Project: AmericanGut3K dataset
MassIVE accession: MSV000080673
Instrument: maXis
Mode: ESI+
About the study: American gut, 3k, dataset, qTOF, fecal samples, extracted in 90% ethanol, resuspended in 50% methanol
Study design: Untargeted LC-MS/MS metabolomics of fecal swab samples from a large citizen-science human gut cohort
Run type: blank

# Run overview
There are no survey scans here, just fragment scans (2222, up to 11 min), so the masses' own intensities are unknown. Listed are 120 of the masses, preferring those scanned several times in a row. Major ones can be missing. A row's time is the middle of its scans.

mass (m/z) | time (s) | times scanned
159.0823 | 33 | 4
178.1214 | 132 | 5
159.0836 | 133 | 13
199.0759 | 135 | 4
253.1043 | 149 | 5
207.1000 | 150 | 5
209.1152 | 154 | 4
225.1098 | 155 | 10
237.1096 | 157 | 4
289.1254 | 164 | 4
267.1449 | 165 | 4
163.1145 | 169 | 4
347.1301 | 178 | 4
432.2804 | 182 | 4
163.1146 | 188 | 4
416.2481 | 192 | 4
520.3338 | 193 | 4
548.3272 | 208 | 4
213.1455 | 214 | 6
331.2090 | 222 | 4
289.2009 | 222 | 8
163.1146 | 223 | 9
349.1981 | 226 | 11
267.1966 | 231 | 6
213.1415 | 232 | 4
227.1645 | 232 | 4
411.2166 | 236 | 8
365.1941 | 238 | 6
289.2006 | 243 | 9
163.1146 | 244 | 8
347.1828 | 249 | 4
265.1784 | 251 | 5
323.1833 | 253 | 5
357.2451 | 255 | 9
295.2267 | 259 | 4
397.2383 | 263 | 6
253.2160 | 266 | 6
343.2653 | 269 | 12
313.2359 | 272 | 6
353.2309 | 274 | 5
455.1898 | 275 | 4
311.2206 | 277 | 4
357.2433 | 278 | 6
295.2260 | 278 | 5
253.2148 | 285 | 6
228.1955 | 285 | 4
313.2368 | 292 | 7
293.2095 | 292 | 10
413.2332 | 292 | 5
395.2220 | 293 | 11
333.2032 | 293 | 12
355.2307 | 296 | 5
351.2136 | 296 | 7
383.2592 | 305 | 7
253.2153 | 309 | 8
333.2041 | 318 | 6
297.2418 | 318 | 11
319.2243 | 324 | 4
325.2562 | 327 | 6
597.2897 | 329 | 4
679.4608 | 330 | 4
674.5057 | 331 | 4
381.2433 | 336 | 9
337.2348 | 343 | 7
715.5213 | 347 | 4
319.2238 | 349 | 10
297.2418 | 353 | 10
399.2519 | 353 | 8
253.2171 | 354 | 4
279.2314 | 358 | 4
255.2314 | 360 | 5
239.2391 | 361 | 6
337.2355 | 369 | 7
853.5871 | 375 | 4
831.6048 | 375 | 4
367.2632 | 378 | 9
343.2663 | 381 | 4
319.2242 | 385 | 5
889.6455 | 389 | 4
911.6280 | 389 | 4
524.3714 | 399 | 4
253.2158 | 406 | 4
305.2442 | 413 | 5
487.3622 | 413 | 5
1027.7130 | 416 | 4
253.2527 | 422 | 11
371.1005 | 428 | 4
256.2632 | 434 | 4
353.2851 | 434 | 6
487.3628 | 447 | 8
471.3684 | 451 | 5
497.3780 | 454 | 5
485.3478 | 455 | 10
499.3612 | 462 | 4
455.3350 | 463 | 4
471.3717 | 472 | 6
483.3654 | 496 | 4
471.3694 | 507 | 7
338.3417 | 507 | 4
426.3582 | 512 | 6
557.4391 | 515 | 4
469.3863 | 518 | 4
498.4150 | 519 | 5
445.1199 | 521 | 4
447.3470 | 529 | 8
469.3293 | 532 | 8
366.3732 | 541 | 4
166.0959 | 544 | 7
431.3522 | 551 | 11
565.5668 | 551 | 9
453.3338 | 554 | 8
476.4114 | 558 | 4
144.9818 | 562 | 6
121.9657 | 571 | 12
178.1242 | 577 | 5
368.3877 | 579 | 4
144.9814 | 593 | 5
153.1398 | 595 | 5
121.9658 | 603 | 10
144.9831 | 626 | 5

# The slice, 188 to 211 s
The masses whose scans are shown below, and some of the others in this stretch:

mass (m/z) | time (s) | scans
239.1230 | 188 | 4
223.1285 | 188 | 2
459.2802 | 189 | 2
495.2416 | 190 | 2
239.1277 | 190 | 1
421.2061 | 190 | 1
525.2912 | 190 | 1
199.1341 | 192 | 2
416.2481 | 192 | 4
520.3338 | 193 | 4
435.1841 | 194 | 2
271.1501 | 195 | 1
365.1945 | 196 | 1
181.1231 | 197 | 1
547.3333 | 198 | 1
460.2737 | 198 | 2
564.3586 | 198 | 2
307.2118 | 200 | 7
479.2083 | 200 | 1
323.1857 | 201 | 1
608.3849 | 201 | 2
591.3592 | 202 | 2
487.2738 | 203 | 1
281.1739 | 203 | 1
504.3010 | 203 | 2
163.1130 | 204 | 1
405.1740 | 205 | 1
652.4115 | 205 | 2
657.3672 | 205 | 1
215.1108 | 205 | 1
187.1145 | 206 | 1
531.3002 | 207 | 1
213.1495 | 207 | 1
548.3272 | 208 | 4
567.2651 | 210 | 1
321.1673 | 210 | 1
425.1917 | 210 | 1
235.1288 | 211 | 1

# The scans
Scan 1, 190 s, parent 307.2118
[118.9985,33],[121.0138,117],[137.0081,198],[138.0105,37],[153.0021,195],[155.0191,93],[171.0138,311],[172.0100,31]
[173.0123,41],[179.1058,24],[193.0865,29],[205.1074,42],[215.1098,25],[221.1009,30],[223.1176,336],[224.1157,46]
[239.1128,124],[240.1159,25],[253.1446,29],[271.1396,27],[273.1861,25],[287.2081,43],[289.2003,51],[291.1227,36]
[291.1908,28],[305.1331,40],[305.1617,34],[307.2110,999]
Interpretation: Neutral losses: H2O to 289.2003. Formula: undetermined. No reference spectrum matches.

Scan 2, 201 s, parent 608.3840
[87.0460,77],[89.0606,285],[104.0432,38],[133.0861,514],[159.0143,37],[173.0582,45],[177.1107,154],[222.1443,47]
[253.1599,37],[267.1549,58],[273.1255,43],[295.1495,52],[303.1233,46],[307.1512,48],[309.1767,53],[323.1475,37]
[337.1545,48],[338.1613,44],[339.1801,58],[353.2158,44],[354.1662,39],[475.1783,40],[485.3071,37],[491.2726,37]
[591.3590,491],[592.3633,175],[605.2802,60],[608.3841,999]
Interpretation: [M+NH4]+ of C26H54O14, probably HO-PEG13-OH, OCCOCCOCCOCCOCCOCCOCCOCCOCCOCCOCCOCCOCCO. (p = 0.85).
Chance of each structure for C26H54O14 [M+NH4]+: HO-PEG13-OH, OCCOCCOCCOCCOCCOCCOCCOCCOCCOCCOCCOCCOCCO: 0.85; not listed: 0.15
Peaks: 133.0861: C6H13O3+; 177.1107: C8H17O4+; 273.1255: C20H17O+; 303.1233: C17H19O5+; 323.1475: C17H23O6+; 591.3590: C26H55O14+ (NH3 lost); 608.3841: C26H58NO14+ precursor

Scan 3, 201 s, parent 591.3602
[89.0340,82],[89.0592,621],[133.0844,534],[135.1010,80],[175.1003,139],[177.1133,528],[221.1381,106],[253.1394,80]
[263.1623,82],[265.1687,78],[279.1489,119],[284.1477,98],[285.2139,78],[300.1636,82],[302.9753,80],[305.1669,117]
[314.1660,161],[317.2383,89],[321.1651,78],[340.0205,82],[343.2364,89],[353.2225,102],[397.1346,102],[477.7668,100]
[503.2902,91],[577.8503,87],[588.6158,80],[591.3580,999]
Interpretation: Appears at about the same time as scan 2, and the two masses fit one molecule, C26H54O14, as [M+NH4]+ there and [M+H]+ here. [M+H]+ of C26H54O14, probably HO-PEG13-OH, OCCOCCOCCOCCOCCOCCOCCOCCOCCOCCOCCOCCOCCO.

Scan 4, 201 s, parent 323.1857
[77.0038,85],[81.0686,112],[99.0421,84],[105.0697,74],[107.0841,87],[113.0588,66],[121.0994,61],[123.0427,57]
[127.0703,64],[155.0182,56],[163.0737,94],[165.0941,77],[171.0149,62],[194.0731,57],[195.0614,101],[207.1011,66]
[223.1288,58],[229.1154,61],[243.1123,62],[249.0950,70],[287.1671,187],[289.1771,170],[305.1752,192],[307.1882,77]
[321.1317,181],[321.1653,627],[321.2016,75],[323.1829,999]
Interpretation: Ion formula probably C18H27O5+. The call may need more than this one scan.

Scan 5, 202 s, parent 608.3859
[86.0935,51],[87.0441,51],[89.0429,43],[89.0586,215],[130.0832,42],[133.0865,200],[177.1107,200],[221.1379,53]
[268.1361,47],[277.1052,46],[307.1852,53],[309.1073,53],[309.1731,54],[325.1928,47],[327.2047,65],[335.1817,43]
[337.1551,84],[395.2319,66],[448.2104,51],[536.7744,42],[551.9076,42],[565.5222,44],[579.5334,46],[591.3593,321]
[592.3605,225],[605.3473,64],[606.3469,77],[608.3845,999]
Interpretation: The ion is C26H58NO14+.

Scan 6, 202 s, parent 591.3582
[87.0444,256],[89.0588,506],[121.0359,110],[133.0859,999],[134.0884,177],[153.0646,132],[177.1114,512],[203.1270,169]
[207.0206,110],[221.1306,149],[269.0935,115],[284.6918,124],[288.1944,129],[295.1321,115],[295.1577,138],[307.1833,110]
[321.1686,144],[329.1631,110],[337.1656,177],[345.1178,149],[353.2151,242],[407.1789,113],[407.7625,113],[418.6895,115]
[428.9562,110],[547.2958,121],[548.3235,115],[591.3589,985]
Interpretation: Comes out with scan 2, and the two masses fit one molecule, C26H54O14, as [M+NH4]+ there and [M+H]+ here. [M+H]+ of C26H54O14, probably HO-PEG13-OH, OCCOCCOCCOCCOCCOCCOCCOCCOCCOCCOCCOCCOCCO. (p = 0.83). Likely class: Organooxygen compounds.
Chance of each structure for C26H54O14 [M+H]+: HO-PEG13-OH, OCCOCCOCCOCCOCCOCCOCCOCCOCCOCCOCCOCCOCCO: 0.83; not listed: 0.17
Peaks: 87.0444: C4H7O2+; 89.0588: C4H9O2+; 133.0859: C6H13O3+; 177.1114: C8H17O4+; 203.1270: C10H19O4+; 221.1306: C17H17+; 295.1321: C19H19O3+; 321.1686: C18H25O5+; 353.2151: C16H33O8+; 547.2958: C23H47O14+ (C3H8 lost); 591.3589: C26H55O14+ precursor

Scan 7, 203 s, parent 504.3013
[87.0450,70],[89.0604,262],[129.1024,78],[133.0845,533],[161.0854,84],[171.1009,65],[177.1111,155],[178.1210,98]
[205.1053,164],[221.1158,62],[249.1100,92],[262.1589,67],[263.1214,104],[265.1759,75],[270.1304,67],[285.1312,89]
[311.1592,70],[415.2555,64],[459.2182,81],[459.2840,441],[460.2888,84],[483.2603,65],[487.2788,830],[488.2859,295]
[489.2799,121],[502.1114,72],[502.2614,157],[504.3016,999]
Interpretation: Ion formula probably C21H46NO12+. A better scan would help confirm this.

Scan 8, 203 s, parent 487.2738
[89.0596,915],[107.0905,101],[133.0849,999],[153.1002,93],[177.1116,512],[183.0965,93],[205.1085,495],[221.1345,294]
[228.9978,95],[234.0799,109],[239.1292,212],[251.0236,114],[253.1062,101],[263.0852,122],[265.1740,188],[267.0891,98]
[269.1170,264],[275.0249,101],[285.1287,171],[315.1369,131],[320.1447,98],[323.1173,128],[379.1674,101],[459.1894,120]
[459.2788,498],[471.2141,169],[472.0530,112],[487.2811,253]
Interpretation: Neutral losses: CO to 459.2788. By mass alone: 89.0596 C4H9O2+. Often a marker: 89.0596 (polyethylene glycol unit); isomers are possible. Formula: undetermined. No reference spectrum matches.

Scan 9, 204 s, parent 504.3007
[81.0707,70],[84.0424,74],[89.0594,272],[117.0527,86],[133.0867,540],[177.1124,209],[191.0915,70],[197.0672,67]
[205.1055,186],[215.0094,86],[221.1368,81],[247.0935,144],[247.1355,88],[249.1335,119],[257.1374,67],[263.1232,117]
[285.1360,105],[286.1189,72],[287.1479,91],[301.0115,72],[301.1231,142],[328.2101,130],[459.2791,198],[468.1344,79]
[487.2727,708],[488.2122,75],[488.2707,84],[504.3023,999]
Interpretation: Ion formula probably C21H46NO12+. A better scan would help confirm this. (p = 0.61).
Chance of each structure for C21H42O12 [M+NH4]+: O=COCCOCCOCCOCCOCCOCCOCCOCCOCCOCCO (in silico): 0.10; not listed: 0.90
Peaks: 81.0707: C6H9+; 89.0594: C4H9O2+; 177.1124: C8H17O4+; 191.0915: C8H15O5+; 205.1055: C9H17O5+; 221.1368: C10H21O5+; 247.1355: C18H17N+•; 249.1335: C11H21O6+; 257.1374: C13H21O5+; 459.2791: C20H43O11+ (CH3NO lost); 487.2727: C21H43O12+ (NH3 lost); 488.2707: C20H42NO12+ (CH4 lost); 504.3023: C21H46NO12+ precursor

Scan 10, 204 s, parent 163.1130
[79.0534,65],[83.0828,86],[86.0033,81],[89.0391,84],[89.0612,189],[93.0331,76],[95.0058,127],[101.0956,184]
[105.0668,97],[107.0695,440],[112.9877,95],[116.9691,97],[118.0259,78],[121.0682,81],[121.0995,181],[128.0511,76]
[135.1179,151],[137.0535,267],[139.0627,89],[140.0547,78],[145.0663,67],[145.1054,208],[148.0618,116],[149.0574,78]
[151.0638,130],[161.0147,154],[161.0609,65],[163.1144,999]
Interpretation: Neutral losses: CO to 135.1179. By mass alone: 89.0391 C7H5+. Formula: undetermined. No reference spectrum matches.

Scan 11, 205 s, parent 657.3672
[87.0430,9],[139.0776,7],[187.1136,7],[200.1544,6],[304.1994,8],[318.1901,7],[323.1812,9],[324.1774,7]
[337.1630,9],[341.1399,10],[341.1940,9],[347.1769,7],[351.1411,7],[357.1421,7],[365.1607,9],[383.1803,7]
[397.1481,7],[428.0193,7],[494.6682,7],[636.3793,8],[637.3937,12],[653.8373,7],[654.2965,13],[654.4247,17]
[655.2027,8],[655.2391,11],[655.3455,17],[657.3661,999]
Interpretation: Ion formula probably C28H58NaO15+. Another ion of the same compound would help confirm this.

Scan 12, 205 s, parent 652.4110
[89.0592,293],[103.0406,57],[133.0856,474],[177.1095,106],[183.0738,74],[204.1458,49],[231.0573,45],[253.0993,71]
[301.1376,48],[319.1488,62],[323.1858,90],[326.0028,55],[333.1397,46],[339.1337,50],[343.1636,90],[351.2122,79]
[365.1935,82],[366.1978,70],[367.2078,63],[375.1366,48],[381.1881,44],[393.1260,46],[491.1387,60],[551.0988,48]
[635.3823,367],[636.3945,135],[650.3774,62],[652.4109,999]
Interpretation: [M+NH4]+ of C28H58O15, probably HO-PEG14-OH, OCCOCCOCCOCCOCCOCCOCCOCCOCCOCCOCCOCCOCCOCCO. (p = 0.85). Likely class: Organooxygen compounds.
Chance of each structure for C28H58O15 [M+NH4]+: HO-PEG14-OH, OCCOCCOCCOCCOCCOCCOCCOCCOCCOCCOCCOCCOCCOCCO: 0.85; not listed: 0.15
Peaks: 89.0592: C4H9O2+; 133.0856: C6H13O3+; 253.0993: C20H13+; 323.1858: C18H27O5+; 333.1397: C11H25O11+; 343.1636: C16H25NO7+•; 351.2122: C27H27+; 635.3823: C28H59O15+ (NH3 lost); 652.4109: C28H62NO15+ precursor

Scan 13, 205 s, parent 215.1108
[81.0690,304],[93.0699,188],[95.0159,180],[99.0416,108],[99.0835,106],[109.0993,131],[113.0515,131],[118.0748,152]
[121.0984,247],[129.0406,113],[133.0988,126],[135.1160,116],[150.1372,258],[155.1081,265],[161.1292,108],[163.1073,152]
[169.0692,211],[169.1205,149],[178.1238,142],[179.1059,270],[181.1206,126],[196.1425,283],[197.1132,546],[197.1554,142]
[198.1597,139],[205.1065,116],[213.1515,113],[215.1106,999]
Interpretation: Neutral losses: C2H6O to 169.0692. By mass alone: 163.1073 C6H15N2O3+, 135.1160 C10H15+, 93.0699 C7H9+, 81.0690 C6H9+. Formula: undetermined. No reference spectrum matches.

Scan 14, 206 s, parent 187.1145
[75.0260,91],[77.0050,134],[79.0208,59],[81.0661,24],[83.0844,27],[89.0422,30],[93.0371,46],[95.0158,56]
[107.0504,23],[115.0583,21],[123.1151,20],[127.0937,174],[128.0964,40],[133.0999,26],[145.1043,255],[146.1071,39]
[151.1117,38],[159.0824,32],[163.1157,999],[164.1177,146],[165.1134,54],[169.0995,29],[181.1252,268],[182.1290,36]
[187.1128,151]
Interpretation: Ion formula probably C10H19OS+.

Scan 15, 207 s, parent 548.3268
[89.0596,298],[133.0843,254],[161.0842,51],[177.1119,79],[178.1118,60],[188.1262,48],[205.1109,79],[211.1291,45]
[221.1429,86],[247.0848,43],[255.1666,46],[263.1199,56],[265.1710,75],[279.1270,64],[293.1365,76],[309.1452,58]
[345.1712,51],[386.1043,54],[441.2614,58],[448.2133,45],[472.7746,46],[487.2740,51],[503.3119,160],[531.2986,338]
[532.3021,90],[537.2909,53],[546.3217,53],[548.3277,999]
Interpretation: Ion formula probably C23H50NO13+. A better scan would help confirm this.

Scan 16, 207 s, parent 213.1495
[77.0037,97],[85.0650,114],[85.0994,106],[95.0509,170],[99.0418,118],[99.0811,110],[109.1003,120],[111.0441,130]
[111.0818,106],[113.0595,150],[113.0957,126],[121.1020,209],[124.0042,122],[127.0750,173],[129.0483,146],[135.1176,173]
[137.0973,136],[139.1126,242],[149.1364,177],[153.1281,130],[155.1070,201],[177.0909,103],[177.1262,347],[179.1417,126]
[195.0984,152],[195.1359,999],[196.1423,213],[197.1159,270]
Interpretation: Neutral losses: C2H4O2 to 153.1281. By mass alone: 155.1070 C9H15O2+, 153.1281 C10H17O+, 111.0441 C6H7O2+, 109.1003 C8H13+, 99.0811 C6H11O+, 85.0650 C5H9O+. Formula: undetermined. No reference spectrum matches.

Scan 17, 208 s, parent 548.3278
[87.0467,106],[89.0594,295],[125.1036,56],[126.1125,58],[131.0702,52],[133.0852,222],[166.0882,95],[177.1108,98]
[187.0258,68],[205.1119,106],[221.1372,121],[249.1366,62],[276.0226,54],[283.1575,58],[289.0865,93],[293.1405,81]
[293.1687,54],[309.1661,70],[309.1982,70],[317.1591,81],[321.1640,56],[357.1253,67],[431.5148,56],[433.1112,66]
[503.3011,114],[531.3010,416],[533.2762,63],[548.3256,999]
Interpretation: Ion formula probably C23H50NO13+.

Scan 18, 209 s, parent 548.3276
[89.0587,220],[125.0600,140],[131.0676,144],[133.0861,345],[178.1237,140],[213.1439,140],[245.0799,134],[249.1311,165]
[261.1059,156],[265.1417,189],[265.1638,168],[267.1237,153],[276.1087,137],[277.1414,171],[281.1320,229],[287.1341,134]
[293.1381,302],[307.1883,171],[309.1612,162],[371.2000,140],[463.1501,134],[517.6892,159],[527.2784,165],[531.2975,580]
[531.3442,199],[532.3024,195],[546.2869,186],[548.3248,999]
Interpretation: Ion formula probably C23H50NO13+. A better scan would help confirm this.

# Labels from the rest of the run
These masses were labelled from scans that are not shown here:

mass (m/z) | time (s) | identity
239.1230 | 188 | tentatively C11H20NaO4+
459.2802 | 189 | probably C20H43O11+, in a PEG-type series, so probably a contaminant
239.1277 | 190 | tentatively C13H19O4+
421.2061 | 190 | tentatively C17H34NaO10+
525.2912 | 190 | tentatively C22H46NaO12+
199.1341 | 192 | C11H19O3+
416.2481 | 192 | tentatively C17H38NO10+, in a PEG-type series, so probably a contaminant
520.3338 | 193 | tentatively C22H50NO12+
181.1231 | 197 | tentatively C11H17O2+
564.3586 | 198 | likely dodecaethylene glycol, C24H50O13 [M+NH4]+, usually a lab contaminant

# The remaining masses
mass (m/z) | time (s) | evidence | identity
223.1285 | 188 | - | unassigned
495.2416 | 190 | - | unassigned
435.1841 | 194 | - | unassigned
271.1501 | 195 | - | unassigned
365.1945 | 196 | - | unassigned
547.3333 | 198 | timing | probably [M+H]+ of the molecule that gives 564.3586 (likely dodecaethylene glycol), usually a lab contaminant
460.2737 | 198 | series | probably a PEG-type polymer or detergent, in a series with steps of C2H4O
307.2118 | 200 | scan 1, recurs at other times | unassigned (perhaps background, or a peak's tail)
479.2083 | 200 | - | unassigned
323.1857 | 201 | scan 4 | tentatively C18H27O5+
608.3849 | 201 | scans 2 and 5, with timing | probably [M+NH4]+ of the molecule that gives 591.3592 (likely HO-PEG13-OH), usually a lab contaminant
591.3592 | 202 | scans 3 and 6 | likely HO-PEG13-OH, C26H54O14 [M+H]+, usually a lab contaminant
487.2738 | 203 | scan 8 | unassigned
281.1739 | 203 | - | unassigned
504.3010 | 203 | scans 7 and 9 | tentatively C21H46NO12+, in a PEG-type series, so probably a contaminant
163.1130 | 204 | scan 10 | unassigned
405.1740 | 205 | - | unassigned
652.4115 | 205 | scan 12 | likely HO-PEG14-OH, C28H58O15 [M+NH4]+, usually a lab contaminant
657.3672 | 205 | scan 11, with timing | probably [M+Na]+ of the molecule that gives 652.4115 (likely HO-PEG14-OH), usually a lab contaminant
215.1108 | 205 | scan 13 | unassigned
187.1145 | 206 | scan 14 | tentatively C10H19OS+
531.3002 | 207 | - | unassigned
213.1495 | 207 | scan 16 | unassigned
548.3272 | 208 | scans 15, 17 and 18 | tentatively C23H50NO13+, in a PEG-type series, so probably a contaminant
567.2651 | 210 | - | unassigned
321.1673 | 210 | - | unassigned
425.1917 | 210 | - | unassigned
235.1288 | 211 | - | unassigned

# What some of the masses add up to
- At 198 s, 2 masses probably come from one molecule, likely dodecaethylene glycol (C24H50O13), usually a lab contaminant: 564.3586 [M+NH4]+ and 547.3333 [M+H]+.
- At 202 s, 2 masses probably come from one molecule, likely HO-PEG13-OH (C26H54O14), usually a lab contaminant: 591.3592 [M+H]+ and 608.3849 [M+NH4]+.
- At 205 s, 2 masses probably come from one molecule, likely HO-PEG14-OH (C28H58O15), usually a lab contaminant: 652.4115 [M+NH4]+ and 657.3672 [M+Na]+.